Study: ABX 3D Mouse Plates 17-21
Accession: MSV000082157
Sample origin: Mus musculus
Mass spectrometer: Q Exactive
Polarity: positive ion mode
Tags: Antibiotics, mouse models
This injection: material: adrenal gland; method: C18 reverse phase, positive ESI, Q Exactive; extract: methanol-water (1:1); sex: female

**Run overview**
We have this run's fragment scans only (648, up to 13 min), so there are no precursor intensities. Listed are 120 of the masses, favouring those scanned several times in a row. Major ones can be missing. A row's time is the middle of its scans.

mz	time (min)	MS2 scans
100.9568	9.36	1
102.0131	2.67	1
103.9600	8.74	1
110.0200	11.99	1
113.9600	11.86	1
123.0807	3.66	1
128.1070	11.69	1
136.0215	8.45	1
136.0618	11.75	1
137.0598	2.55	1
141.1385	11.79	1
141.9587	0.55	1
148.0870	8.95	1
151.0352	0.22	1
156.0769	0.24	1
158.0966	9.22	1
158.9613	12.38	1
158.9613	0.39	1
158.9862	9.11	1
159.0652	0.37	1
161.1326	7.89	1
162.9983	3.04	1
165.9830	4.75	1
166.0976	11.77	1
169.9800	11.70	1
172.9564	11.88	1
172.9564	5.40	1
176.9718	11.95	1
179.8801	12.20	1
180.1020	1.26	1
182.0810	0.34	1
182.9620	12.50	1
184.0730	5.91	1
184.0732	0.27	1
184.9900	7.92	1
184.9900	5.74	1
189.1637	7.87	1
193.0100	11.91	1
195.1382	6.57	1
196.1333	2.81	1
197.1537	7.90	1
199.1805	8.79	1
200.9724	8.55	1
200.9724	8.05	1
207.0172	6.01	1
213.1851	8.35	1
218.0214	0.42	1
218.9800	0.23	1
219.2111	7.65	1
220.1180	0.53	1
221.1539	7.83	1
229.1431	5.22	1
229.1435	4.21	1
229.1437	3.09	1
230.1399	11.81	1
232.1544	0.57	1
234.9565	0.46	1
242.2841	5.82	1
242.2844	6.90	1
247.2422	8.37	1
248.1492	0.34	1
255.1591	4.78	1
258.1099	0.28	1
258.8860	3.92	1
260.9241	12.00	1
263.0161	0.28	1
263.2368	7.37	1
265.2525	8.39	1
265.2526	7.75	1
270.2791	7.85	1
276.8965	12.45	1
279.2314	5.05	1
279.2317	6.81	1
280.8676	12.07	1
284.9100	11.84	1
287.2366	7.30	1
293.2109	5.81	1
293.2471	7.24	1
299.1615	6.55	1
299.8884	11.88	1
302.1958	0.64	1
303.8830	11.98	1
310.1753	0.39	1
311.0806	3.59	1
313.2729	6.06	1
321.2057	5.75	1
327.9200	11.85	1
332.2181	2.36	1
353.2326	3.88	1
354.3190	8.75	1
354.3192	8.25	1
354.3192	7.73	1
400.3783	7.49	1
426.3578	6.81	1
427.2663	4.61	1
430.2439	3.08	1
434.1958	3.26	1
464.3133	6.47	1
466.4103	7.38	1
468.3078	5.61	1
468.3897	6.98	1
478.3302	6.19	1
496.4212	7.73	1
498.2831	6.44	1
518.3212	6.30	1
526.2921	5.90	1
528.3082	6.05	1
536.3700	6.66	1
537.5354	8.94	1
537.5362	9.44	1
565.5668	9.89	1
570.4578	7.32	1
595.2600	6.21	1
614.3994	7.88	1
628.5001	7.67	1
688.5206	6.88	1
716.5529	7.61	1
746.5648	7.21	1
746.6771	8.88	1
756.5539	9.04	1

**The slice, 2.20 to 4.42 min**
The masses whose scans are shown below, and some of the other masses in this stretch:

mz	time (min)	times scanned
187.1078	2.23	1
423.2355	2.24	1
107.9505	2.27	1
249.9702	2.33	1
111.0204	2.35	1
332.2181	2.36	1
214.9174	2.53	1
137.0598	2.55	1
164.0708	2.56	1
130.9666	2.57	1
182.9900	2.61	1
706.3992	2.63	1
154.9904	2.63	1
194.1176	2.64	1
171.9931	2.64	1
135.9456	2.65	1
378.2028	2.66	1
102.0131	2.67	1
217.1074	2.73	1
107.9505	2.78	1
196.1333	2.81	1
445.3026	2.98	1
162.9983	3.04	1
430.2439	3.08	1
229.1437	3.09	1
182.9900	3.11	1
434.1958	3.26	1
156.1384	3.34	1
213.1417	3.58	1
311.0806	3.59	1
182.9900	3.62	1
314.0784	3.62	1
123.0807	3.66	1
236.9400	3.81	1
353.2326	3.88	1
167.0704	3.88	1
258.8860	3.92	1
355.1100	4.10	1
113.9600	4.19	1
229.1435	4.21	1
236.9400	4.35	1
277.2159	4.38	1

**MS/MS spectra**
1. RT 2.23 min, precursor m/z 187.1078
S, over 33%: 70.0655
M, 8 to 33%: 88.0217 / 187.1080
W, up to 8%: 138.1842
Likely formula C8H14N2O3 ([M+H]+, ion C8H15N2O3+). Class: Carboxylic acids and derivatives.
Assigned peaks:
70.0655 = C4H8N+
187.1080 = C8H15N2O3+ (precursor)
Ranked candidates for C8H14N2O3 [M+H]+:
Alanyl-proline, CC(N)C(=O)N1CCCC1C(=O)O, p=0.31
Methyl prolylglycinate, COC(=O)CNC(=O)C1CCCN1, p=0.09
something else, p=0.60

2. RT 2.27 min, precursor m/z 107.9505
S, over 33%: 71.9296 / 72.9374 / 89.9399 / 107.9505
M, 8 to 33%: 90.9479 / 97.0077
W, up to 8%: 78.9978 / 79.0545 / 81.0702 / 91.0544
Likely inorganic or metal-containing ion.

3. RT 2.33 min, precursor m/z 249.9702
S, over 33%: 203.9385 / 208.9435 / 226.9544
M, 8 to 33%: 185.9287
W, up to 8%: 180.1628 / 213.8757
Likely inorganic or metal-containing ion.

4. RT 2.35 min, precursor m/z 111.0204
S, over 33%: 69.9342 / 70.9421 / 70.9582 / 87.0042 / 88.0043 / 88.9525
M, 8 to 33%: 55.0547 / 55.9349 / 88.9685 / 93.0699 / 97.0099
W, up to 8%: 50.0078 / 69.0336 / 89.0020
Likely inorganic or metal-containing ion.

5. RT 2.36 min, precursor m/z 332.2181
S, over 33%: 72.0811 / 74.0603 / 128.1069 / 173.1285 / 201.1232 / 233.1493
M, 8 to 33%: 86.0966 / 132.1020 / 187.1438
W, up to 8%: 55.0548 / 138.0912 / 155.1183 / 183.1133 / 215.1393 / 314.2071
Likely formula C15H29N3O5 ([M+H]+, ion C15H30N3O5+). Class: Polypeptides.
Assigned peaks:
55.0548 = C4H7+
72.0811 = C4H10N+
74.0603 = C3H8NO+
86.0966 = C5H12N+
128.1069 = C7H14NO+
132.1020 = C6H14NO2+
138.0912 = C8H12NO+
155.1183 = C8H15N2O+
173.1285 = C8H17N2O2+
183.1133 = C9H15N2O2+
187.1438 = C9H19N2O2+
201.1232 = C9H17N2O3+
215.1393 = C10H19N2O3+
233.1493 = C10H21N2O4+ (loss of C5H9NO)
314.2071 = C15H28N3O4+ (loss of H2O)
Ranked candidates for C15H29N3O5 [M+H]+:
Val-Thr-Leu, CC(C)CC(NC(=O)C(NC(=O)C(N)C(C)C)C(C)O)C(=O)O, p=0.16
Val-Thr-Ile, CCC(C)C(NC(=O)C(NC(=O)C(N)C(C)C)C(C)O)C(=O)O, p=0.06
something else, p=0.78

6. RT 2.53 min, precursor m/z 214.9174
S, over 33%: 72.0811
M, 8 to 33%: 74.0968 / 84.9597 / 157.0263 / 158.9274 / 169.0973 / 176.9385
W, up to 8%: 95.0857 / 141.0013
Likely inorganic or metal-containing ion. This scan alone may not settle the call.

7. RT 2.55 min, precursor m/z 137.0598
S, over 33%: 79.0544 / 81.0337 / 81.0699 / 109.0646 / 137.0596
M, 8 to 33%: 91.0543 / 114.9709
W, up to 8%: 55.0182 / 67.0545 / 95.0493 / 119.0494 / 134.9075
The ion is C8H9O2+.
Assigned peaks:
55.0182 = C3H3O+ (loss of C5H6O)
67.0545 = C5H7+ (loss of C3H2O2)
79.0544 = C6H7+ (loss of C2H2O2)
81.0337 = C5H5O+ (loss of C3H4O)
81.0699 = C6H9+ (loss of C2O2)
91.0543 = C7H7+ (loss of CH2O2)
95.0493 = C6H7O+ (loss of C2H2O)
109.0646 = C7H9O+ (loss of CO)
119.0494 = C8H7O+ (loss of H2O)
137.0596 = C8H9O2+ (precursor)

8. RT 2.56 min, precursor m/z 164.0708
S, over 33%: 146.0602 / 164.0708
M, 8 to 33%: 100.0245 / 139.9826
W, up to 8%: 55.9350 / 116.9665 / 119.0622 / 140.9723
Likely formula C9H9NO2 ([M+H]+, ion C9H10NO2+).
Assigned peaks:
146.0602 = C9H8NO+ (loss of H2O)
164.0708 = C9H10NO2+ (precursor)
Ranked candidates for C9H9NO2 [M+H]+:
5H-quinoline-6,6-diol, OC1(O)C=Cc2ncccc2C1, p=0.11
3-hydroxy-3-methyloxindole, CC1(O)C(=O)Nc2ccccc21, p=0.04
3-amino-2H-chromen-2-ol, NC1=Cc2ccccc2OC1O, p=0.04
something else, p=0.81

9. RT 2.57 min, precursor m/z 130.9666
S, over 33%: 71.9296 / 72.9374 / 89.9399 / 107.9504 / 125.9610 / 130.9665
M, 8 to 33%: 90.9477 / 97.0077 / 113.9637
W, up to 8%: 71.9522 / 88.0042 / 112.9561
Likely inorganic or metal-containing ion.

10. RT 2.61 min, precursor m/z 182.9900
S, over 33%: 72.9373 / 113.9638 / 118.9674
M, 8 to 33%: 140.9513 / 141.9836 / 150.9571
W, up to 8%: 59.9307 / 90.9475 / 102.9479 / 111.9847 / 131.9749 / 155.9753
Likely inorganic or metal-containing ion.

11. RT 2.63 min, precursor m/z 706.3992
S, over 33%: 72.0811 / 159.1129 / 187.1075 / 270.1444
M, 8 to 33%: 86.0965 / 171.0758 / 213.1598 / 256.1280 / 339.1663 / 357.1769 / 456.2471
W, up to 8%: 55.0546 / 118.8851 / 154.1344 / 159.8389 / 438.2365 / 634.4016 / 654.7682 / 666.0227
Best ion formula, uncertain: C30H56N7O12+. This scan alone may not settle the call.
Assigned peaks:
55.0546 = C4H7+
72.0811 = C4H10N+
86.0965 = C5H12N+
154.1344 = C8H16N3+
159.1129 = C7H15N2O2+
171.0758 = C7H11N2O3+
187.1075 = C8H15N2O3+
213.1598 = C11H21N2O2+
270.1444 = C12H20N3O4+
634.4016 = C29H56N5O10+ (loss of CN2O2)
Ranked candidates for C30H55N7O12 [M+H]+:
CC(C)CC(NC(=O)C(NC(=O)C(CO)NC(=O)C(NC(=O)C(NC(=O)C(N)CO)C(C)C)C(C)O)C(C)C)C(=O)NC(C(=O)O)C(C)O (in silico), p=0.11
something else, p=0.89

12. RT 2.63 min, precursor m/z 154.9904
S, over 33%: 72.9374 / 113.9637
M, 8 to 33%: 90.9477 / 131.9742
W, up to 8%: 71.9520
Likely inorganic or metal-containing ion.

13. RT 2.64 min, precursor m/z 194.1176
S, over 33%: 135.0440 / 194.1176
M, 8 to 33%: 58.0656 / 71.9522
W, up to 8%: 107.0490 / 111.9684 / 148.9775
Likely formula C11H16NO2 ([M]+, ion C11H16NO2+). This scan alone may not settle the call.
Assigned peaks:
58.0656 = C3H8N+
135.0440 = C8H7O2+ (loss of C3H9N)
194.1176 = C11H16NO2+ (precursor)
Ranked candidates for C11H16NO2 [M]+:
(4-carboxyphenyl)methyl-trimethylazanium, C[N+](C)(C)Cc1ccc(C(=O)O)cc1, p=0.43
(3-carboxyphenyl)methyl-trimethylazanium, C[N+](C)(C)Cc1cccc(C(=O)O)c1, p=0.03
something else, p=0.54

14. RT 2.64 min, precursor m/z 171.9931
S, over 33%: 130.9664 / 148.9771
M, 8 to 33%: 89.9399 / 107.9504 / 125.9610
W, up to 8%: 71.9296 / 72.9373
Likely inorganic or metal-containing ion.

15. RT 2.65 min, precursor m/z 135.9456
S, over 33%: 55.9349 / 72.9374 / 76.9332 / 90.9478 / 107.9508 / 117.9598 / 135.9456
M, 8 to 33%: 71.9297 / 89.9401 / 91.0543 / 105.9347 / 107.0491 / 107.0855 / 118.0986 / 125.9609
Likely inorganic or metal-containing ion.

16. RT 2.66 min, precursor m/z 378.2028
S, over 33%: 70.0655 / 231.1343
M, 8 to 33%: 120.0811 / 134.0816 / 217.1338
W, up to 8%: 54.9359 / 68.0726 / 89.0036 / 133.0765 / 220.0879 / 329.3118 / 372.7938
Likely formula C19H27N3O5 ([M+H]+, ion C19H28N3O5+).
Assigned peaks:
70.0655 = C4H8N+
120.0811 = C8H10N+
133.0765 = C8H9N2+
134.0816 = C5H12NO3+
217.1338 = C13H17N2O+
231.1343 = C10H19N2O4+

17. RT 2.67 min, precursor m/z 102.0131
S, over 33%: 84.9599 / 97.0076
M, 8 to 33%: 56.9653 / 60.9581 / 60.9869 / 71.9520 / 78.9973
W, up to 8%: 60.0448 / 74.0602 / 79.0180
Likely inorganic or metal-containing ion.

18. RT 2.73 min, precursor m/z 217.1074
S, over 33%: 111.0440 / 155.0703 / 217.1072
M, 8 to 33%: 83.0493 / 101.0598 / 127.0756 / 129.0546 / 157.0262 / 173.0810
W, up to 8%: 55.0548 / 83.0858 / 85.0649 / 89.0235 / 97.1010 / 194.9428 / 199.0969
Likely formula C10H16O5 ([M+H]+, ion C10H17O5+).
Assigned peaks:
55.0548 = C4H7+
83.0493 = C5H7O+
83.0858 = C6H11+
85.0649 = C5H9O+
89.0235 = C3H5O3+
101.0598 = C5H9O2+
111.0440 = C6H7O2+
127.0756 = C7H11O2+ (loss of C3H6O3)
129.0546 = C6H9O3+ (loss of C4H8O2)
155.0703 = C8H11O3+ (loss of C2H6O2)
173.0810 = C8H13O4+ (loss of C2H4O)
199.0969 = C10H15O4+ (loss of H2O)
217.1072 = C10H17O5+ (precursor)

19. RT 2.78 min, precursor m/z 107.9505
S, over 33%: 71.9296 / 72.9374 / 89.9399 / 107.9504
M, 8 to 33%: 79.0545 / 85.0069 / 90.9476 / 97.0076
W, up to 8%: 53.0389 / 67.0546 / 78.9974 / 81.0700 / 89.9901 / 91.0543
Likely inorganic or metal-containing ion.

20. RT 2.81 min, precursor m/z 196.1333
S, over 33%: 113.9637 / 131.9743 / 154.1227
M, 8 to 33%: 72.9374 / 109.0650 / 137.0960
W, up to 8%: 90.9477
Best ion formula, uncertain: C11H18NO2+. Much of the strong signal is not assigned to this ion.

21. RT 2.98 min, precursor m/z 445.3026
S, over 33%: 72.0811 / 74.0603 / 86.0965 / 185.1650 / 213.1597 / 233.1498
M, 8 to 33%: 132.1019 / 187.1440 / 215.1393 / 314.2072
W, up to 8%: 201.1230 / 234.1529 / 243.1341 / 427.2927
Likely formula C21H40N4O6 ([M+H]+, ion C21H41N4O6+).
Assigned peaks:
72.0811 = C4H10N+
74.0603 = C3H8NO+
86.0965 = C5H12N+
132.1019 = C6H14NO2+
185.1650 = C10H21N2O+
187.1440 = C9H19N2O2+
201.1230 = C9H17N2O3+
213.1597 = C11H21N2O2+
215.1393 = C10H19N2O3+
233.1498 = C10H21N2O4+
243.1341 = C11H19N2O4+
314.2072 = C15H28N3O4+
427.2927 = C21H39N4O5+ (loss of H2O)

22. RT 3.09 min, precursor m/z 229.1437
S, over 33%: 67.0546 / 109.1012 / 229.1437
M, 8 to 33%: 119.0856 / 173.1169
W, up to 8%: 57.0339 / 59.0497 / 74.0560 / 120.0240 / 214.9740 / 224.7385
Likely formula C12H20O4 ([M+H]+, ion C12H21O4+).
Assigned peaks:
57.0339 = C3H5O+
59.0497 = C3H7O+
67.0546 = C5H7+
109.1012 = C8H13+
119.0856 = C9H11+
173.1169 = C9H17O3+ (loss of C3H4O)
229.1437 = C12H21O4+ (precursor)

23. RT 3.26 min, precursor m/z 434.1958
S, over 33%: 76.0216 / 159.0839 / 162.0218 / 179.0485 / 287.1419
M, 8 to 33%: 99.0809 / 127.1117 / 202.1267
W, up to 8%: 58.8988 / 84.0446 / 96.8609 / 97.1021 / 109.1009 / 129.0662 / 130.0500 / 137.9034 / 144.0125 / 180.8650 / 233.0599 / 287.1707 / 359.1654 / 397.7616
Likely formula C18H31N3O7S ([M+H]+, ion C18H32N3O7S+). Class: Carboxylic acids and derivatives.
Assigned peaks:
76.0216 = C2H6NS+
84.0446 = C4H6NO+
99.0809 = C6H11O+
127.1117 = C8H15O+
130.0500 = C5H8NO3+
159.0839 = C8H15OS+
162.0218 = C5H8NO3S+
202.1267 = C10H20NOS+
287.1419 = C13H23N2O3S+
Ranked candidates for C18H31N3O7S [M+H]+:
CCCCCC(=O)CCSCC(NC(=O)CCC(N)C(=O)O)C(=O)NCC(=O)O (in silico), p=0.21
something else, p=0.79

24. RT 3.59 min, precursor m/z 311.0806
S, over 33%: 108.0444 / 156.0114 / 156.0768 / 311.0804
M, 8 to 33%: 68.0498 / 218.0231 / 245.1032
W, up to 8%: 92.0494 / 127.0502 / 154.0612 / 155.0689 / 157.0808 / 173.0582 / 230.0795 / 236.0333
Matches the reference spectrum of Sulfadimethoxine. Formula C12H14N4O4S, ion [M+H]+, structure COc1cc(NS(=O)(=O)c2ccc(N)cc2)nc(OC)n1. The spectrum does not separate it from Sulfadoxine (COc1ncnc(NS(=O)(=O)c2ccc(N)cc2)c1OC).
Assigned peaks:
92.0494 = C6H6N+
108.0444 = C6H6NO+
127.0502 = C5H7N2O2+
154.0612 = C6H8N3O2+
156.0114 = C6H6NO2S+
156.0768 = C6H10N3O2+
218.0231 = C6H8N3O4S+ (loss of C6H7N)
245.1032 = C12H13N4O2+ (loss of H2O2S)
311.0804 = C12H15N4O4S+ (precursor)

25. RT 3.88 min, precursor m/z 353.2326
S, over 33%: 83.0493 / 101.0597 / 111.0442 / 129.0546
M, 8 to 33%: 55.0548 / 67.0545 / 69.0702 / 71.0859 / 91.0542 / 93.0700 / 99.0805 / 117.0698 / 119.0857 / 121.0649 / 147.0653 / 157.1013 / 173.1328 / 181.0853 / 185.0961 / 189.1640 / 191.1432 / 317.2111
The ion is C20H33O5+.
Assigned peaks:
55.0548 = C4H7+
67.0545 = C5H7+
69.0702 = C5H9+
71.0859 = C5H11+
83.0493 = C5H7O+
91.0542 = C7H7+
93.0700 = C7H9+
99.0805 = C6H11O+
101.0597 = C5H9O2+
111.0442 = C6H7O2+
117.0698 = C9H9+
119.0857 = C9H11+
121.0649 = C8H9O+
129.0546 = C6H9O3+
147.0653 = C6H11O4+
157.1013 = C12H13+
173.1328 = C13H17+
181.0853 = C10H13O3+
185.0961 = C13H13O+
189.1640 = C14H21+
191.1432 = C13H19O+
317.2111 = C20H29O3+ (loss of 2 H2O)

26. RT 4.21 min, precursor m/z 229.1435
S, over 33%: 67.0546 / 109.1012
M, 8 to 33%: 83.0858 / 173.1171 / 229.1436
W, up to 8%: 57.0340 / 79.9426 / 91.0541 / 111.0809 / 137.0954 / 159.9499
Likely formula C12H20O4 ([M+H]+, ion C12H21O4+).
Assigned peaks:
57.0340 = C3H5O+
67.0546 = C5H7+
83.0858 = C6H11+
91.0541 = C7H7+
109.1012 = C8H13+
137.0954 = C9H13O+ (loss of C3H8O3)
173.1171 = C9H17O3+ (loss of C3H4O)
229.1436 = C12H21O4+ (precursor)

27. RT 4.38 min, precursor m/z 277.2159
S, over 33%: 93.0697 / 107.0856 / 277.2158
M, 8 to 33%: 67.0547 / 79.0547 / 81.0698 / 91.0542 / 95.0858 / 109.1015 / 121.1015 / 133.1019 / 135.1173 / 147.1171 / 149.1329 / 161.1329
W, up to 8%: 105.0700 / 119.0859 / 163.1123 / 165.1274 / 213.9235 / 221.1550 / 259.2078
The ion is C18H29O2+.
Assigned peaks:
67.0547 = C5H7+
79.0547 = C6H7+
81.0698 = C6H9+
91.0542 = C7H7+
93.0697 = C7H9+
95.0858 = C7H11+
105.0700 = C8H9+
107.0856 = C8H11+
109.1015 = C8H13+
119.0859 = C9H11+
121.1015 = C9H13+
133.1019 = C10H13+
135.1173 = C10H15+
147.1171 = C11H15+
149.1329 = C11H17+
161.1329 = C12H17+
163.1123 = C11H15O+
165.1274 = C11H17O+
277.2158 = C18H29O2+ (precursor)

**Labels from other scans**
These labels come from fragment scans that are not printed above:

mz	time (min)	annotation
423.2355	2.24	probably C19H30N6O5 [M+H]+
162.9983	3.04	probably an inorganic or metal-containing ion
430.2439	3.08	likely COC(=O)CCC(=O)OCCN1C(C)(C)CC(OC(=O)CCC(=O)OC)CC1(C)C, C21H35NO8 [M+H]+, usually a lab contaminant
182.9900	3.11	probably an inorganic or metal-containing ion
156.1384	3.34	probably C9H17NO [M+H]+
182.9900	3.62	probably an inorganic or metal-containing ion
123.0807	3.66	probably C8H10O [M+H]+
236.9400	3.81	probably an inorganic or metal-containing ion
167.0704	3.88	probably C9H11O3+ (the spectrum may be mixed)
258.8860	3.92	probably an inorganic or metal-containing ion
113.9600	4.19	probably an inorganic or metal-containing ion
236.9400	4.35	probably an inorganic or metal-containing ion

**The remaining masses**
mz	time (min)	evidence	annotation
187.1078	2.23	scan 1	probably C8H14N2O3 [M+H]+
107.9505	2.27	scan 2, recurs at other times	probably an inorganic or metal-containing ion (perhaps background, or a peak's tail)
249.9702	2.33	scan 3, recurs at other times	probably an inorganic or metal-containing ion (perhaps background, or a peak's tail)
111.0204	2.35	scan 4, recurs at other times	probably an inorganic or metal-containing ion (perhaps background, or a peak's tail)
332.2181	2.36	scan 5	probably C15H29N3O5 [M+H]+
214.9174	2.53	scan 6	probably an inorganic or metal-containing ion
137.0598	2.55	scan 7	C8H9O2+
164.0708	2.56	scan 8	probably C9H9NO2 [M+H]+
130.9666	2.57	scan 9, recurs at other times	probably an inorganic or metal-containing ion (perhaps background, or a peak's tail)
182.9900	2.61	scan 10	probably an inorganic or metal-containing ion
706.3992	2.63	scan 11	tentatively C30H56N7O12+
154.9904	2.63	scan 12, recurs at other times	probably an inorganic or metal-containing ion (perhaps background, or a peak's tail)
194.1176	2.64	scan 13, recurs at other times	probably C11H16NO2 [M]+ (perhaps background, or a peak's tail)
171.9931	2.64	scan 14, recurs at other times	probably an inorganic or metal-containing ion (perhaps background, or a peak's tail)
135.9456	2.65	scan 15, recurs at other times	probably an inorganic or metal-containing ion (perhaps background, or a peak's tail)
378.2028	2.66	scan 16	probably C19H27N3O5 [M+H]+
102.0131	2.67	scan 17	probably an inorganic or metal-containing ion
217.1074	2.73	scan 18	probably C10H16O5 [M+H]+
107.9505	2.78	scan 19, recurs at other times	probably an inorganic or metal-containing ion (perhaps background, or a peak's tail)
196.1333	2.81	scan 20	tentatively C11H18NO2+ (the spectrum may be mixed)
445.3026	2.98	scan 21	probably C21H40N4O6 [M+H]+
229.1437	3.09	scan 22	probably C12H20O4 [M+H]+
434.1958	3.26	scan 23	probably C18H31N3O7S [M+H]+
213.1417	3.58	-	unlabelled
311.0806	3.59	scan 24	putatively Sulfadimethoxine or an isomer, C12H14N4O4S [M+H]+, often an added standard
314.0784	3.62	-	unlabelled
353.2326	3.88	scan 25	C20H33O5+
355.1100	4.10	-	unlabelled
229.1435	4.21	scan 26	probably C12H20O4 [M+H]+
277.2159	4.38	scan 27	C18H29O2+